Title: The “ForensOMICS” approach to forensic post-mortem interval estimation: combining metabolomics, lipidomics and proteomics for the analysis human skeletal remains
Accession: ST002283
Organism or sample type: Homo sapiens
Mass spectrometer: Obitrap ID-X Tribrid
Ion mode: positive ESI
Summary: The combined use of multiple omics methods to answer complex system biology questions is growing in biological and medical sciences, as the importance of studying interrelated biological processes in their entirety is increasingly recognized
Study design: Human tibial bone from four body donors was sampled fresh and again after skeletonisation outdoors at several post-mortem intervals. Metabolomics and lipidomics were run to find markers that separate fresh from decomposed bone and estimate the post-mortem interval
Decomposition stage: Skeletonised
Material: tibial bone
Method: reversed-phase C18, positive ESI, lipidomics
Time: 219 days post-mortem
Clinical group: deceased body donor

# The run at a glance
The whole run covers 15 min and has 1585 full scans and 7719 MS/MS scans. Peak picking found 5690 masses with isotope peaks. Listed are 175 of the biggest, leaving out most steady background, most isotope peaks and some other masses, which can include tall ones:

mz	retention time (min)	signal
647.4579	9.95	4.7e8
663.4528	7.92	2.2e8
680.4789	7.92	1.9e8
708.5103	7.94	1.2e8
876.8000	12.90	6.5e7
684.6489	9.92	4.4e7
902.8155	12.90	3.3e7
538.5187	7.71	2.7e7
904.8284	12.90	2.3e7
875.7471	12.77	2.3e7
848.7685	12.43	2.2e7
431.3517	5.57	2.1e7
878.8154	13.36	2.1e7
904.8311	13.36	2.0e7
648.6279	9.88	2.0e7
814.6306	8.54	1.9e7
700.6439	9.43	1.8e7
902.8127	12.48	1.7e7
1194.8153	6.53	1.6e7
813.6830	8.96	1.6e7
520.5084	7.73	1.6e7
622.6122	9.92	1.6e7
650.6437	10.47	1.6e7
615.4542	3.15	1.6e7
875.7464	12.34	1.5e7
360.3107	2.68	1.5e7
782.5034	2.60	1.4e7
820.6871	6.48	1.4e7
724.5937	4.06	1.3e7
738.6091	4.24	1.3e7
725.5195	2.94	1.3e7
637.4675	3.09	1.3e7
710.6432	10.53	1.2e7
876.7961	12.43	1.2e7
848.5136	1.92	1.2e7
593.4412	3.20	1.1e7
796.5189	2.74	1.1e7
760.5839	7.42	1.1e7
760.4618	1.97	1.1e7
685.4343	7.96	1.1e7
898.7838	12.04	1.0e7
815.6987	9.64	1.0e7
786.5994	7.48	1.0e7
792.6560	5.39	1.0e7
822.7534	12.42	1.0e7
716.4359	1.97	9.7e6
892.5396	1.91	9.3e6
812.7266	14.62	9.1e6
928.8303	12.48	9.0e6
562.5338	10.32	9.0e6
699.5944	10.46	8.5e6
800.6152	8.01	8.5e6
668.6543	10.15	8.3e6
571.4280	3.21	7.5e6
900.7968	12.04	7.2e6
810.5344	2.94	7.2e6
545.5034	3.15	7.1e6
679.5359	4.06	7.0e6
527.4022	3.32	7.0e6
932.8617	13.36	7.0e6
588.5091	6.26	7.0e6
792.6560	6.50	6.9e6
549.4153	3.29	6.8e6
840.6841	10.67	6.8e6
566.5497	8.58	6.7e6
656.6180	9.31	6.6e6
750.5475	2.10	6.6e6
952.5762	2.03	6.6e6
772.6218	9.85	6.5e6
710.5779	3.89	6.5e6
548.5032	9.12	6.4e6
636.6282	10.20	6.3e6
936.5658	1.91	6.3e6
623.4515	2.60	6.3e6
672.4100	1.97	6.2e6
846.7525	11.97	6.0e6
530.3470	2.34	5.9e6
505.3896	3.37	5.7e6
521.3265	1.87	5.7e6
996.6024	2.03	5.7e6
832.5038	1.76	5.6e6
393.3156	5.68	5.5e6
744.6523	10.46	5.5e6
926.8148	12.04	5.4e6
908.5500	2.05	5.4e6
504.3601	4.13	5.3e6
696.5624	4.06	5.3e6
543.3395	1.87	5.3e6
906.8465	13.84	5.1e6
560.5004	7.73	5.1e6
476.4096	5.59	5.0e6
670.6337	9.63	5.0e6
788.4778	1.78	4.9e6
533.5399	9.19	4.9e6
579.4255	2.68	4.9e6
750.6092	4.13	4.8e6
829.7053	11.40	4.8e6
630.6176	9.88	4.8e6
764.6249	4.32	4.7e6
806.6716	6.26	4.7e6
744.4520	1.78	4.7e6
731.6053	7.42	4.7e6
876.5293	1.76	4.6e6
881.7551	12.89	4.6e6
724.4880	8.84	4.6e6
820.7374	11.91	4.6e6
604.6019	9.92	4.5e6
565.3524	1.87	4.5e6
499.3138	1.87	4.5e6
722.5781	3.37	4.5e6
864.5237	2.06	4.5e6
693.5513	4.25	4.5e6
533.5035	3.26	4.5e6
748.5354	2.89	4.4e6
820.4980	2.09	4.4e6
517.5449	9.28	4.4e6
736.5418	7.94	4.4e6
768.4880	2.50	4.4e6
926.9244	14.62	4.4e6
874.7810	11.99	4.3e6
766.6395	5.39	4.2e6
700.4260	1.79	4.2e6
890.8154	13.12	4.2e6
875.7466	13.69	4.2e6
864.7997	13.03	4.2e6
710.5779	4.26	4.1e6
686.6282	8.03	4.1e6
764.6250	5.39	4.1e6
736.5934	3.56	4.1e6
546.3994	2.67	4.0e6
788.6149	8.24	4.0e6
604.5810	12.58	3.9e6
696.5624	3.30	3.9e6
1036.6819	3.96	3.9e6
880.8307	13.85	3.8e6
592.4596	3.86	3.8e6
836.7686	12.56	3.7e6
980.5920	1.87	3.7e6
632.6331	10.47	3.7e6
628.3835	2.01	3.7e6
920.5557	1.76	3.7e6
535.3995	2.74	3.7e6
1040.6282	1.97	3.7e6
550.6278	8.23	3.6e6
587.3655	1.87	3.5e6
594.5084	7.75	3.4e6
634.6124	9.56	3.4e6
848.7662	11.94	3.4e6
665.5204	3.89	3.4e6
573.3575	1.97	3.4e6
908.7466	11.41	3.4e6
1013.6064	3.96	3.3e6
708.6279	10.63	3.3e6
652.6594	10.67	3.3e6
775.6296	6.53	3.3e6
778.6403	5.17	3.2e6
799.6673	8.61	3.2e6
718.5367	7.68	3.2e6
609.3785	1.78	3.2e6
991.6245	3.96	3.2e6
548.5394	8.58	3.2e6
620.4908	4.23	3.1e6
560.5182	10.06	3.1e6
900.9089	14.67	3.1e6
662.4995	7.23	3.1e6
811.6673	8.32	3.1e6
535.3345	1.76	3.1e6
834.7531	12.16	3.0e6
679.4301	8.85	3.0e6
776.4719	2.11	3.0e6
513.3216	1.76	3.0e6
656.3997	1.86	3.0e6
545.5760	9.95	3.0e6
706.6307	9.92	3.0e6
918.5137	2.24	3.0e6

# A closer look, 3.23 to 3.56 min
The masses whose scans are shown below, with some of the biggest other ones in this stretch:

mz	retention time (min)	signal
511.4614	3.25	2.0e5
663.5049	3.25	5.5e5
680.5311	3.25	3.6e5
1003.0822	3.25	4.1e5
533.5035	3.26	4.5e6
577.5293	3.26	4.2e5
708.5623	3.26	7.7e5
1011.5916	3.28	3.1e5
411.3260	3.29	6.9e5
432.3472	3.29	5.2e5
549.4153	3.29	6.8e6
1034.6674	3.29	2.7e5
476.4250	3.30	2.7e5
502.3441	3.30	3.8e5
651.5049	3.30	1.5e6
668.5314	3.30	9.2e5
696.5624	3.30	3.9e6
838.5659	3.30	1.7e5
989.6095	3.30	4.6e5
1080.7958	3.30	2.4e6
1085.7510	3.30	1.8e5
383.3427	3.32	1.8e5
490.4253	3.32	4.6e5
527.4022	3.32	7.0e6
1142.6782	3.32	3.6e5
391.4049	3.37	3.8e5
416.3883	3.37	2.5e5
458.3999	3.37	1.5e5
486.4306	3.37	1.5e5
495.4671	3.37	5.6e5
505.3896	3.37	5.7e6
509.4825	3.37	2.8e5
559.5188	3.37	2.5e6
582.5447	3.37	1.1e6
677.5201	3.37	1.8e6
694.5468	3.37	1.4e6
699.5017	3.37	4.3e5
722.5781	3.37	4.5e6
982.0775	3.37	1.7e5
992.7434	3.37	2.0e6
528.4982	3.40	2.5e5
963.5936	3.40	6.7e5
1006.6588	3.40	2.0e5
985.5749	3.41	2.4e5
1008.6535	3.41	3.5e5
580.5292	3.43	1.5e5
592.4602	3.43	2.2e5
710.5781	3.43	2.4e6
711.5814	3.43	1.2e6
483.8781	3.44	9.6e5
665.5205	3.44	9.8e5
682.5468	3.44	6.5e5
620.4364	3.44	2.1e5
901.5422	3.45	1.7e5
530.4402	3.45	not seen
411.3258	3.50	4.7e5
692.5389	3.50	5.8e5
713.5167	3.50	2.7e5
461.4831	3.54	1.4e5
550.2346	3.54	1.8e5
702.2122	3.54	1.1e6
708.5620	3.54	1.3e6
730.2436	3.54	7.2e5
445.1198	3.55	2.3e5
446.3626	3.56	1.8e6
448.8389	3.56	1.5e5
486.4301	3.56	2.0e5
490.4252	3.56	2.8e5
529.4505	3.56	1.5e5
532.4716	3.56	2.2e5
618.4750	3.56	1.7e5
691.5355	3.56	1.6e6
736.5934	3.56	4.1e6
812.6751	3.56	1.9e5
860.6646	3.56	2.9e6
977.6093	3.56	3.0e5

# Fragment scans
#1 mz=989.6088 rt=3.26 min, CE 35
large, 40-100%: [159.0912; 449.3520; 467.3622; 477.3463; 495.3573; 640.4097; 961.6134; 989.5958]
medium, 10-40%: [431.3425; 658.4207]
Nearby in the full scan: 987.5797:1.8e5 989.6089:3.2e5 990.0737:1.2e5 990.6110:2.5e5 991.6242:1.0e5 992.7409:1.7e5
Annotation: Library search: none. Formula: undetermined. Precursor loses CO to 961.6134. Small ions: 159.0912 C10H11N2+. Commonly read as 159.0912 (tryptophan immonium), though other structures fit.

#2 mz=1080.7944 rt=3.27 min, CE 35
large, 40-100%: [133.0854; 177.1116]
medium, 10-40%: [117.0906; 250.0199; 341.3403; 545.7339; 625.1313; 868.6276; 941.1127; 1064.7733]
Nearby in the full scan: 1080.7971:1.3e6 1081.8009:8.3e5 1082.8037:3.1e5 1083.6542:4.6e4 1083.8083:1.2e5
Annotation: Tentatively CCCCCCCCCCCCCCCCCCOCCOCCOCCOCCOCCOCCOCCOCCOCCOCCOCCOCCOCCOCCOCCOCCOCCOCCO or a related isomer (C54H110O19, [M+NH4]+). A better scan would help confirm this.
Fragment ions: 341.3403 C22H45O2+; 177.1116 C8H17O4+; 117.0906 C6H13O2+
Possible structures for C54H110O19 [M+NH4]+ (probability): 0.36 CCCCCCCCCCCCCCCCCCOCCOCCOCCOCCOCCOCCOCCOCCOCCOCCOCCOCCOCCOCCOCCOCCOCCOCCO; 0.64 other

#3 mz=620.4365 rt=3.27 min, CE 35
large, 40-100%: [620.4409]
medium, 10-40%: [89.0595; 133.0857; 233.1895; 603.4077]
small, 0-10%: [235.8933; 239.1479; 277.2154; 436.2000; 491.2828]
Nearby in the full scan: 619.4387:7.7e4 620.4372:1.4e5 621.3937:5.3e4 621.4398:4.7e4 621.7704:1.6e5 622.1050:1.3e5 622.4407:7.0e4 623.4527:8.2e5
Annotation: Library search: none. Formula: undetermined. Precursor loses NH3 to 603.4077. Small ions: 89.0595 C4H9O2+. Commonly read as 89.0595 (polyethylene glycol unit), though other structures fit.

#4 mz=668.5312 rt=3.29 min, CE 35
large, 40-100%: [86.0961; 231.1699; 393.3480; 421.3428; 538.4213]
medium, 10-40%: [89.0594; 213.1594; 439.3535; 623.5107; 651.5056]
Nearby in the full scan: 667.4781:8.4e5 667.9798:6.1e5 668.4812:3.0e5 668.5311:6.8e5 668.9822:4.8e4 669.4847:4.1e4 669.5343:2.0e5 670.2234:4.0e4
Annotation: C36H70N5O6+; most likely C36H66N4O6 as [M+NH4]+. No structure assigned. Likely class: Peptidomimetics.
Fragment ions: 651.5056 C36H67N4O6+ (NH3 lost); 623.5107 C35H67N4O5+ (CH3NO lost); 231.1699 C11H23N2O3+; 213.1594 C11H21N2O2+; 86.0961 C5H12N+

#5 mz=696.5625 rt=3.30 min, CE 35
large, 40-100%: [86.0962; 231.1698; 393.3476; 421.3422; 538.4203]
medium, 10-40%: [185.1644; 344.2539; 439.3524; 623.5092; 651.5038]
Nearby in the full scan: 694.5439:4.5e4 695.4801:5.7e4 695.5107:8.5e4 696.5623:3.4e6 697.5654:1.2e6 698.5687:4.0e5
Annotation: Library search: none. Formula: undetermined. Precursor loses C2H7N to 651.5038. Small ions: 86.0962 C5H12N+. Commonly read as 86.0962 (leucine or isoleucine immonium), though other structures fit.

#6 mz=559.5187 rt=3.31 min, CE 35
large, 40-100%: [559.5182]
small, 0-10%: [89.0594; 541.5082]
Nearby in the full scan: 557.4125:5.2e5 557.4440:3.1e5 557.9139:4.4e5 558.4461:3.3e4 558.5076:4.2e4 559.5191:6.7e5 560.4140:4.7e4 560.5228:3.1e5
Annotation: Tentative composition C36H67N2O2+.
Fragment ions: 559.5182 precursor; 541.5082 C36H65N2O+ (H2O lost)

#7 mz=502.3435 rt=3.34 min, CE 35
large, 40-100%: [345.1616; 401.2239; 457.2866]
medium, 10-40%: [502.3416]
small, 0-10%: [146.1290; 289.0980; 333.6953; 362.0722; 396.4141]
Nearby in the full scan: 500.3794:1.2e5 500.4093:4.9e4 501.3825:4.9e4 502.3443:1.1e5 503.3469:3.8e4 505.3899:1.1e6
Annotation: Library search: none. Ranked ion formulas (unconfirmed): C30H49NO3P+ 0.36.

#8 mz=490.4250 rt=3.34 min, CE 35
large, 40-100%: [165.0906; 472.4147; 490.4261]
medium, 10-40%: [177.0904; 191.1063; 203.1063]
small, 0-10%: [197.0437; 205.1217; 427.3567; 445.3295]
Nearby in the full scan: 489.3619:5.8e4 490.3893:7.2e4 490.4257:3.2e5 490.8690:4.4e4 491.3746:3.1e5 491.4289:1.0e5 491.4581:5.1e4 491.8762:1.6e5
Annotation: Best formula C31H55NO3 as [M+H]+; not identified further.
Fragment ions: 490.4261 precursor; 472.4147 C31H54NO2+ (H2O lost); 427.3567 C29H47O2+; 205.1217 C13H17O2+; 203.1063 C13H15O2+; 191.1063 C12H15O2+; 177.0904 C11H13O2+; 165.0906 C10H13O2+

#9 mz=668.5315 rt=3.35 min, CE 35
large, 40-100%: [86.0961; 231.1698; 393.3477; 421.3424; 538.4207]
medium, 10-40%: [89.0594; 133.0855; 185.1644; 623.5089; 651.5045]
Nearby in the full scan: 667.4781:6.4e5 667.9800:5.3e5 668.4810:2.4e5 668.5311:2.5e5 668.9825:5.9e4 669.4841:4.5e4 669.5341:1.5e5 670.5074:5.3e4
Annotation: C36H70N5O6+; most likely C36H66N4O6 as [M+NH4]+. No structure assigned. Likely class: Peptidomimetics.
Fragment ions: 651.5045 C36H67N4O6+ (NH3 lost); 623.5089 C35H67N4O5+ (CH3NO lost); 538.4207 C30H56N3O5+; 421.3424 C25H45N2O3+; 393.3477 C24H45N2O2+; 231.1698 C11H23N2O3+; 185.1644 C10H21N2O+; 86.0961 C5H12N+

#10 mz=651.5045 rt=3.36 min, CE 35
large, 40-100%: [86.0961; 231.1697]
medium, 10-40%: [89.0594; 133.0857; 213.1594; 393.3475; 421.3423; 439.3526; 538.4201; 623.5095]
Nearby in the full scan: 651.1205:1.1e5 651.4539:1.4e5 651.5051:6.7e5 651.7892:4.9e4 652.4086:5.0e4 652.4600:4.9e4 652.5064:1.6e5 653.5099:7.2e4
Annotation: Elutes with scan 4, and together they fit one molecule, C36H66N4O6, as [M+NH4]+ there and [M+H]+ here. That would make the ion C36H67N4O6+.
Fragment ions: 623.5095 C35H67N4O5+ (CO lost); 538.4201 C30H56N3O5+; 439.3526 C25H47N2O4+; 421.3423 C25H45N2O3+; 393.3475 C24H45N2O2+; 231.1697 C11H23N2O3+; 213.1594 C11H21N2O2+; 86.0961 C5H12N+

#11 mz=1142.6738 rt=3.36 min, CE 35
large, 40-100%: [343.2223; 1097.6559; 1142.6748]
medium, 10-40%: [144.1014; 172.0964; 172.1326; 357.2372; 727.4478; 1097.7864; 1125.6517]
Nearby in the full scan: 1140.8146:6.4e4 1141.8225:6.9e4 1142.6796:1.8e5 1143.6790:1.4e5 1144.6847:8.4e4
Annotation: Tentative composition C55H96N7O18+. A better scan would help confirm this.
Fragment ions: 1142.6748 precursor; 1125.6517 C55H93N6O18+ (NH3 lost); 1097.6559 C54H93N6O17+ (CH3NO lost); 357.2372 C18H33N2O5+; 172.1326 C9H18NO2+; 172.0964 C8H14NO3+; 144.1014 C7H14NO2+

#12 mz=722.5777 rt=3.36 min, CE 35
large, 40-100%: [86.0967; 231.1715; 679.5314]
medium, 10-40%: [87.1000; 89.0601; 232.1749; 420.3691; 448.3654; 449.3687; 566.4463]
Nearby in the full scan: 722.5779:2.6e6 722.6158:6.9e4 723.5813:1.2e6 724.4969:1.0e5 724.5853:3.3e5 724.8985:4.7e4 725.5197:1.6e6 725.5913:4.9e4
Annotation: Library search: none. Formula: undetermined. Small ions: 86.0967 C5H12N+. Commonly read as 86.0967 (leucine or isoleucine immonium), though other structures fit.

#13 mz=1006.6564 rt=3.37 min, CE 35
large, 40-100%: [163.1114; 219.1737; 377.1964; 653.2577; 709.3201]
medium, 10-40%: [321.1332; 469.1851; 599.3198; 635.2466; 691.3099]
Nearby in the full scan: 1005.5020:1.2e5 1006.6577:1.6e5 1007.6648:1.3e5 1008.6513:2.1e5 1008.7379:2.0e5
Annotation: Tentative composition C59H92NO12+.
Fragment ions: 709.3201 C39H49O12+; 653.2577 C35H41O12+; 599.3198 C34H47O9+; 469.1851 C26H29O8+; 377.1964 C24H27NO3+•; 321.1332 C17H21O6+; 219.1737 C15H23O+; 163.1114 C11H15O+

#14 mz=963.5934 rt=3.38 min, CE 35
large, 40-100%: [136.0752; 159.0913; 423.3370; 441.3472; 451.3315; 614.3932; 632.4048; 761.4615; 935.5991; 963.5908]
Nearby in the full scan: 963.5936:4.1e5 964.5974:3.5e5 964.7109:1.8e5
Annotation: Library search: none. Formula: undetermined. Precursor loses CO to 935.5991. Small ions: 159.0913 C10H11N2+, 136.0752 C8H10NO+. Commonly read as 159.0913 (tryptophan immonium), 136.0752 (tyrosine immonium), though other structures fit.

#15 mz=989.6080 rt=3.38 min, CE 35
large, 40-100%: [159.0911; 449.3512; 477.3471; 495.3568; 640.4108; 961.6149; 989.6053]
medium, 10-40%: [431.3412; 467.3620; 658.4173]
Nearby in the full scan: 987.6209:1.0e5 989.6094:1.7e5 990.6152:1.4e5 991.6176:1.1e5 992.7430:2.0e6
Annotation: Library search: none. Formula: undetermined. Small ions: 159.0911 C10H11N2+. Commonly read as 159.0911 (tryptophan immonium), though other structures fit.

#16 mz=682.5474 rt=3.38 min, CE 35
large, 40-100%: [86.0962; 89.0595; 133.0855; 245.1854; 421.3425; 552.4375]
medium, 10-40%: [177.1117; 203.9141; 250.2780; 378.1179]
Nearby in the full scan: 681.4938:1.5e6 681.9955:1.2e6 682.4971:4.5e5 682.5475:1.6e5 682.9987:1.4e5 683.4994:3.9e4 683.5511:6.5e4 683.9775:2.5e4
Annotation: C37H72N5O6+; most likely C37H68N4O6 as [M+NH4]+. No structure assigned. A better scan would help confirm this. The spectrum may be mixed.
Fragment ions: 421.3425 C25H45N2O3+; 245.1854 C12H25N2O3+; 86.0962 C5H12N+

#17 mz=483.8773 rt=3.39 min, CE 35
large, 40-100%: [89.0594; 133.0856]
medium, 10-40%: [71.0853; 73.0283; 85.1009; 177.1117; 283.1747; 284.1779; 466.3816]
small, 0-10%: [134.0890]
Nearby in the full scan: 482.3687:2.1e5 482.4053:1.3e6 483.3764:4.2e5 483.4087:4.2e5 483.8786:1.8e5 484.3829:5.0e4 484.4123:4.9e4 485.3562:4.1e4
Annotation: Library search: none. Formula: undetermined. Small ions: 89.0594 C4H9O2+, 85.1009 C6H13+, 73.0283 C3H5O2+, 71.0853 C5H11+. Commonly read as 89.0594 (polyethylene glycol unit), though other structures fit. The spectrum may be mixed.

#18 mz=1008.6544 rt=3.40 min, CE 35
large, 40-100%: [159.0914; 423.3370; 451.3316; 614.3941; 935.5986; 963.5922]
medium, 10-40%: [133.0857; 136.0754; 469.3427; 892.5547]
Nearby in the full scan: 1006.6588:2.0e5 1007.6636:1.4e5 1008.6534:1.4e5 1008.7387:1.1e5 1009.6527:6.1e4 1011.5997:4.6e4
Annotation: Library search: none. Formula: undetermined. Small ions: 159.0914 C10H11N2+, 136.0754 C8H10NO+. Commonly read as 159.0914 (tryptophan immonium), 136.0754 (tyrosine immonium), though other structures fit.

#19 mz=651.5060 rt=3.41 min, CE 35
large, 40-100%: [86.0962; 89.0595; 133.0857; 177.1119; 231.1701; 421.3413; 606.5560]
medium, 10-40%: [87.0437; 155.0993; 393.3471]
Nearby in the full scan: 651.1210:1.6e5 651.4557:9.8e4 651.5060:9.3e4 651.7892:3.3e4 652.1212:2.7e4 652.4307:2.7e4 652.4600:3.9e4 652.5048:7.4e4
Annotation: Elutes with scan 4, and together they fit one molecule, C36H66N4O6, as [M+NH4]+ there and [M+H]+ here. That would make the ion C36H67N4O6+.
Fragment ions: 421.3413 C25H45N2O3+; 393.3471 C24H45N2O2+; 231.1701 C11H23N2O3+; 87.0437 C4H7O2+; 86.0962 C5H12N+

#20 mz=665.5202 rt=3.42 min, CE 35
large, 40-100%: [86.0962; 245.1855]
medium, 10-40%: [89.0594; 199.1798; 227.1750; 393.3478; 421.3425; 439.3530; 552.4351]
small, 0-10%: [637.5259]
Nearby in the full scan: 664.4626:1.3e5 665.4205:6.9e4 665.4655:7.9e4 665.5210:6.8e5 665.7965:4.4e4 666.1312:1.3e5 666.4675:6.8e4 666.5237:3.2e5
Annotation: Appears at about the same time as scan 16, and together they fit one molecule, C37H68N4O6, as [M+NH4]+ there and [M+H]+ here. That would make the ion C37H69N4O6+.
Fragment ions: 637.5259 C36H69N4O5+ (CO lost); 552.4351 C31H58N3O5+; 439.3530 C25H47N2O4+; 421.3425 C25H45N2O3+; 245.1855 C12H25N2O3+; 227.1750 C12H23N2O2+; 199.1798 C11H23N2O+; 86.0962 C5H12N+

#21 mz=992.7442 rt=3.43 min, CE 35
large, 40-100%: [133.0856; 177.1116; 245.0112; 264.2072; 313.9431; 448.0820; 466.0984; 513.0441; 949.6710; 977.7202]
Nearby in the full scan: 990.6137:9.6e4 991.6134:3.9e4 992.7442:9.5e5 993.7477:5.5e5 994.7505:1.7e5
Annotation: Ion formula C50H106NO17+; adduct and structure open. A better scan would help confirm this.

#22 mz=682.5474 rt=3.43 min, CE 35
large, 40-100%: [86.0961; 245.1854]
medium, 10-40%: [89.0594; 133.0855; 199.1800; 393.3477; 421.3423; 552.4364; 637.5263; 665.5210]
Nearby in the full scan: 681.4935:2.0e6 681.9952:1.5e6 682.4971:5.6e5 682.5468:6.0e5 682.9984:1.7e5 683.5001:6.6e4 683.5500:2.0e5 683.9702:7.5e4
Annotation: C37H72N5O6+; most likely C37H68N4O6 as [M+NH4]+. No structure assigned.
Fragment ions: 665.5210 C37H69N4O6+ (NH3 lost); 637.5263 C36H69N4O5+ (CH3NO lost); 552.4364 C31H58N3O5+; 421.3423 C25H45N2O3+; 393.3477 C24H45N2O2+; 245.1854 C12H25N2O3+; 199.1800 C11H23N2O+; 86.0961 C5H12N+

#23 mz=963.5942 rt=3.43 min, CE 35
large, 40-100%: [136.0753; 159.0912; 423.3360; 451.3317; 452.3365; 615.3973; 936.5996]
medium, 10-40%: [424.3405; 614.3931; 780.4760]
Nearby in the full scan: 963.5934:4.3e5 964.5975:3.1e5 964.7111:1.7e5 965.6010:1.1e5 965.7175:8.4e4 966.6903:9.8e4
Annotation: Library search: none. Formula: undetermined. Small ions: 159.0912 C10H11N2+, 136.0753 C8H10NO+. Commonly read as 159.0912 (tryptophan immonium), 136.0753 (tyrosine immonium), though other structures fit.

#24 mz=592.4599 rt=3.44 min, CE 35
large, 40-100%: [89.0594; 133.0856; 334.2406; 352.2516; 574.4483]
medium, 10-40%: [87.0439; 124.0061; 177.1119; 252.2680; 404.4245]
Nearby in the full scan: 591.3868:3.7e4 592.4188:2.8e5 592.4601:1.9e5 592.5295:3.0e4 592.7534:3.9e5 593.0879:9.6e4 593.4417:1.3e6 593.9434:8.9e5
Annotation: Tentatively CC(C)CCCCCCCCCCCC(O)C(CS(=O)(=O)O)NC(=O)C(O)CCCCCCCCCCC(C)C or a related isomer (C32H65NO6S, [M+H]+). Likely class: Fatty Acyls. A better scan would help confirm this. The spectrum may be mixed.
Fragment ions: 574.4483 C32H64NO5S+ (H2O lost); 404.4245 C28H54N+; 352.2516 C17H38NO4S+; 334.2406 C17H36NO3S+; 252.2680 C17H34N+; 124.0061 C2H6NO3S+; 87.0439 C4H7O2+
Possible structures for C32H65NO6S [M+H]+ (probability): 0.34 CC(C)CCCCCCCCCCCC(O)C(CS(=O)(=O)O)NC(=O)C(O)CCCCCCCCCCC(C)C; 0.03 CCCCCCCCCCCCCCC(O)C(CS(=O)(=O)O)NC(=O)C(O)CCCCCCCCCCCCC; 0.63 other

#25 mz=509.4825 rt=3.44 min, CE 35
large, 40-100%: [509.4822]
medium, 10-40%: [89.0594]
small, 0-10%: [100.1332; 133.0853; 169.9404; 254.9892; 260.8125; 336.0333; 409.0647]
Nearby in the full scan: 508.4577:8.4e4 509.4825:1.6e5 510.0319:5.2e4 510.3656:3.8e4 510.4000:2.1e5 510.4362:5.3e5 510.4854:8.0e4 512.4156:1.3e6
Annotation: Ion formula C35H61N2+; adduct and structure open. A better scan would help confirm this.

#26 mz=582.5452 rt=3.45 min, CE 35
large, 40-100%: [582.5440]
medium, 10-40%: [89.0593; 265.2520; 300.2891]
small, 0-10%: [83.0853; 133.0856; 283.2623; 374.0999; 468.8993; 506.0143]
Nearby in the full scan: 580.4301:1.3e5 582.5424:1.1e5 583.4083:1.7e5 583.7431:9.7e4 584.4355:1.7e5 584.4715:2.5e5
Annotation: Tentative composition C36H72NO4+.
Fragment ions: 582.5440 precursor; 300.2891 C18H38NO2+; 283.2623 C18H35O2+; 265.2520 C18H33O+; 83.0853 C6H11+

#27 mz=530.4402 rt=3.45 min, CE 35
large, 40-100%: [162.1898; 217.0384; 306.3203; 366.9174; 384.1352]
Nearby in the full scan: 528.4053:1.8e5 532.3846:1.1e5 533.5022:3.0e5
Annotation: Tentative composition C30H60NO6+. A better scan would help confirm this.

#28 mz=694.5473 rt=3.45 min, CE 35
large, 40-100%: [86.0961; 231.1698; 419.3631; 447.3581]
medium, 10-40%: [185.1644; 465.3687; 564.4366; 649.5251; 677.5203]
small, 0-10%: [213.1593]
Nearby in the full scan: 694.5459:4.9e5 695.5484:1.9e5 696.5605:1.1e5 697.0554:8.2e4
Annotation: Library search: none. Ranked ion formulas (unconfirmed): C41H73N3NaO4+ 0.10. Precursor loses NH3 to 677.5203, CH3NO to 649.5251. Small ions: 86.0961 C5H12N+. Commonly read as 86.0961 (leucine or isoleucine immonium), though other structures fit.

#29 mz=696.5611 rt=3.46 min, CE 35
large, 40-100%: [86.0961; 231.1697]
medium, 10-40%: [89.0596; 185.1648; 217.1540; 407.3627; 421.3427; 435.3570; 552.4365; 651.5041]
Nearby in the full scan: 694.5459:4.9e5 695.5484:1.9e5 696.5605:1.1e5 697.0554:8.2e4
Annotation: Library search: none. Formula: undetermined. Precursor loses C2H7N to 651.5041. Small ions: 89.0596 C4H9O2+, 86.0961 C5H12N+. Commonly read as 86.0961 (leucine or isoleucine immonium), though other structures fit.

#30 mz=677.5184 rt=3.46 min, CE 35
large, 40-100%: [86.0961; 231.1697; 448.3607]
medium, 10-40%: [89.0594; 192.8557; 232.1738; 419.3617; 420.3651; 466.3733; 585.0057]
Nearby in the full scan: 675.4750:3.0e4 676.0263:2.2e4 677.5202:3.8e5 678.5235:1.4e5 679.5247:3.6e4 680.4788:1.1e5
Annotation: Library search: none. Formula: undetermined. Small ions: 89.0594 C4H9O2+, 86.0961 C5H12N+. Commonly read as 89.0594 (polyethylene glycol unit), 86.0961 (leucine or isoleucine immonium), though other structures fit.

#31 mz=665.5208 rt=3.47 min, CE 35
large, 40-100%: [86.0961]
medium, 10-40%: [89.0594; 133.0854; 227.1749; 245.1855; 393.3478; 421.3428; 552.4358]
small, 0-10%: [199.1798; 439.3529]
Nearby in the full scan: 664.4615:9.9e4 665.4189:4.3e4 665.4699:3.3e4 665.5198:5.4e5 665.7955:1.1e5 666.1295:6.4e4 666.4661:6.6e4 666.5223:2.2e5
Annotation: Appears at about the same time as scan 16, and together they fit one molecule, C37H68N4O6, as [M+NH4]+ there and [M+H]+ here. The ion is then C37H69N4O6+.
Fragment ions: 552.4358 C31H58N3O5+; 439.3529 C25H47N2O4+; 393.3478 C24H45N2O2+; 245.1855 C12H25N2O3+; 227.1749 C12H23N2O2+; 199.1798 C11H23N2O+; 86.0961 C5H12N+

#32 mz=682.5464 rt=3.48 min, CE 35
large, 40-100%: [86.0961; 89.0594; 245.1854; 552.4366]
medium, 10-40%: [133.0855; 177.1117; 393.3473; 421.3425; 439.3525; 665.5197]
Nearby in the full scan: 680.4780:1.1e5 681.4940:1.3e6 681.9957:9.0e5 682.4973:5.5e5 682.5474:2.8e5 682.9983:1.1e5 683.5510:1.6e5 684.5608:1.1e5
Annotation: C37H72N5O6+; most likely C37H68N4O6 as [M+NH4]+. No structure assigned.
Fragment ions: 665.5197 C37H69N4O6+ (NH3 lost); 552.4366 C31H58N3O5+; 439.3525 C25H47N2O4+; 421.3425 C25H45N2O3+; 393.3473 C24H45N2O2+; 245.1854 C12H25N2O3+; 86.0961 C5H12N+

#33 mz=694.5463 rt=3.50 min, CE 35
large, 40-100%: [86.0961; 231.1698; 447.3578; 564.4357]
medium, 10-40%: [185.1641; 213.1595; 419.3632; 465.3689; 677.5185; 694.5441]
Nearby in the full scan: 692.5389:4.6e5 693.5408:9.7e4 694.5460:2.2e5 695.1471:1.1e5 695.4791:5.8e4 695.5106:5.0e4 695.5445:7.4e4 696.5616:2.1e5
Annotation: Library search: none. Formula: undetermined. Precursor loses NH3 to 677.5185. Small ions: 86.0961 C5H12N+. Commonly read as 86.0961 (leucine or isoleucine immonium), though other structures fit.

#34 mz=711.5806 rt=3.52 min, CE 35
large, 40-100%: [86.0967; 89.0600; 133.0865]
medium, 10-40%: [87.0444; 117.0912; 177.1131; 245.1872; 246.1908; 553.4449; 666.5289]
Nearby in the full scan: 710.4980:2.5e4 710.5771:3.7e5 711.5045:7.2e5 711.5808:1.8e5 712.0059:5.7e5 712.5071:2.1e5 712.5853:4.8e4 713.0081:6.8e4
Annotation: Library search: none. Formula: undetermined. Small ions: 117.0912 C6H13O2+, 89.0600 C4H9O2+, 87.0444 C4H7O2+, 86.0967 C5H12N+. Commonly read as 89.0600 (polyethylene glycol unit), 86.0967 (leucine or isoleucine immonium), though other structures fit. The spectrum may be mixed.

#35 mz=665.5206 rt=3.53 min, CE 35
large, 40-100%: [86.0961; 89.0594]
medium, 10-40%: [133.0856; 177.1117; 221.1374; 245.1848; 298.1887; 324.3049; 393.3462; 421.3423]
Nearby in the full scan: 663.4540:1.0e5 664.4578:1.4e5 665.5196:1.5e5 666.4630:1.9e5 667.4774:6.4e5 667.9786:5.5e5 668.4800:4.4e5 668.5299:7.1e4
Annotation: Elutes with scan 16, and the two masses fit one molecule, C37H68N4O6, as [M+NH4]+ there and [M+H]+ here. The ion is then C37H69N4O6+.
Fragment ions: 421.3423 C25H45N2O3+; 393.3462 C24H45N2O2+; 298.1887 C15H26N2O4+•; 245.1848 C12H25N2O3+; 86.0961 C5H12N+

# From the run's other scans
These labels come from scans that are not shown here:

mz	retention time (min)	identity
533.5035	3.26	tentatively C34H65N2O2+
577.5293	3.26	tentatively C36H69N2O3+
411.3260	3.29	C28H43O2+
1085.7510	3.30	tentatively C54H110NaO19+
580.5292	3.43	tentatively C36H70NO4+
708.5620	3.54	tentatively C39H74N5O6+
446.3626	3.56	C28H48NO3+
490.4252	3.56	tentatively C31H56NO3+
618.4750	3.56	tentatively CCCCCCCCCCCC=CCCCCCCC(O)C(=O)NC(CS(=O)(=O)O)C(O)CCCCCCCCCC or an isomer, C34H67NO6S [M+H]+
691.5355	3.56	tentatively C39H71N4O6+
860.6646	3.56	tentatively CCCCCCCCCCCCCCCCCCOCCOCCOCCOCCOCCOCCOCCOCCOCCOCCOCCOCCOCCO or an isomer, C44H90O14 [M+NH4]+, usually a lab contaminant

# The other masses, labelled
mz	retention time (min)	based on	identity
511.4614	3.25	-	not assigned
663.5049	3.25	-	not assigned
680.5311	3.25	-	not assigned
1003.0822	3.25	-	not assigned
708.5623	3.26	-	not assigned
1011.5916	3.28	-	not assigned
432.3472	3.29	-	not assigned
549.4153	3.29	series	likely an ethoxylated polymer, one of a series 44.026 Da apart in neutral mass
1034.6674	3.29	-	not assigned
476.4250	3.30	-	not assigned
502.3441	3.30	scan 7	not assigned
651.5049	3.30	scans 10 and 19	probably C36H66N4O6 [M+H]+
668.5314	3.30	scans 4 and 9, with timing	probably [M+NH4]+ of the molecule that gives 651.5049 (C36H66N4O6)
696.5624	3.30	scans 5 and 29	not assigned
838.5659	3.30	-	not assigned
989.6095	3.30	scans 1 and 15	not assigned
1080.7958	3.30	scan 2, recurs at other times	tentatively CCCCCCCCCCCCCCCCCCOCCOCCOCCOCCOCCOCCOCCOCCOCCOCCOCCOCCOCCOCCOCCOCCOCCOCCO or an isomer, C54H110O19 [M+NH4]+, usually a lab contaminant (perhaps background, or a peak's tail)
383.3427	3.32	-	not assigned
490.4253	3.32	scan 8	probably C31H55NO3 [M+H]+
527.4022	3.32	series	likely an ethoxylated polymer, one of a series 44.026 Da apart in neutral mass
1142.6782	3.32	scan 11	tentatively C55H96N7O18+
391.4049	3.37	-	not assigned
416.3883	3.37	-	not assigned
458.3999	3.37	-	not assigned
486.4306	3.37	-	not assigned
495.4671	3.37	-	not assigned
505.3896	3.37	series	likely an ethoxylated polymer, one of a series 44.026 Da apart in neutral mass
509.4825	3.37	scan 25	probably C35H61N2+
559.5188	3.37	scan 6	tentatively C36H67N2O2+
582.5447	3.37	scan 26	tentatively C36H72NO4+
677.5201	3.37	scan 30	not assigned
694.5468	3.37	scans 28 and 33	not assigned
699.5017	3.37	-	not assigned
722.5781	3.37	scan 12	not assigned
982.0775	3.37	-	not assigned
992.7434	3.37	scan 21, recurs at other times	probably C50H106NO17+ (perhaps background, or a peak's tail)
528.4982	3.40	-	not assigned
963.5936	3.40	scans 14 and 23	not assigned
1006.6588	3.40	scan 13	tentatively C59H92NO12+
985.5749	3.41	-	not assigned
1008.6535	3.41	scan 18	not assigned
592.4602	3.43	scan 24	tentatively CC(C)CCCCCCCCCCCC(O)C(CS(=O)(=O)O)NC(=O)C(O)CCCCCCCCCCC(C)C or an isomer, C32H65NO6S [M+H]+ (the spectrum may be mixed)
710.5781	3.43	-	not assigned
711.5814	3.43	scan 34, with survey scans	probably an isotope peak of 710.5781
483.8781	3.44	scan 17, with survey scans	probably an isotope peak of 483.3763
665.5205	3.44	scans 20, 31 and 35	probably C37H68N4O6 [M+H]+
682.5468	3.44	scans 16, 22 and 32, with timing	probably [M+NH4]+ of the molecule that gives 665.5205 (C37H68N4O6)
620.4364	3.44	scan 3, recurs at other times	not assigned (perhaps background, or a peak's tail)
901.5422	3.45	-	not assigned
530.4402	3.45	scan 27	tentatively C30H60NO6+ (not in the survey scan, so doubtful)
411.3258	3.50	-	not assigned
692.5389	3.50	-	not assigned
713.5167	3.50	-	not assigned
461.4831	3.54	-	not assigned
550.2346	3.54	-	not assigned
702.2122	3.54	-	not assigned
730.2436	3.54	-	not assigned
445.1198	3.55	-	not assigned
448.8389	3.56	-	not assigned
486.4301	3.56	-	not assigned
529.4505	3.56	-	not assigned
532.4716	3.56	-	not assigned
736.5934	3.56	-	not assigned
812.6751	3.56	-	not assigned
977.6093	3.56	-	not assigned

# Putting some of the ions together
- At 3.30 min, 2 masses probably come from one molecule, C36H66N4O6: 651.5049 [M+H]+ and 668.5314 [M+NH4]+.
- At 3.44 min, 2 masses probably come from one molecule, C37H68N4O6: 665.5205 [M+H]+ and 682.5468 [M+NH4]+.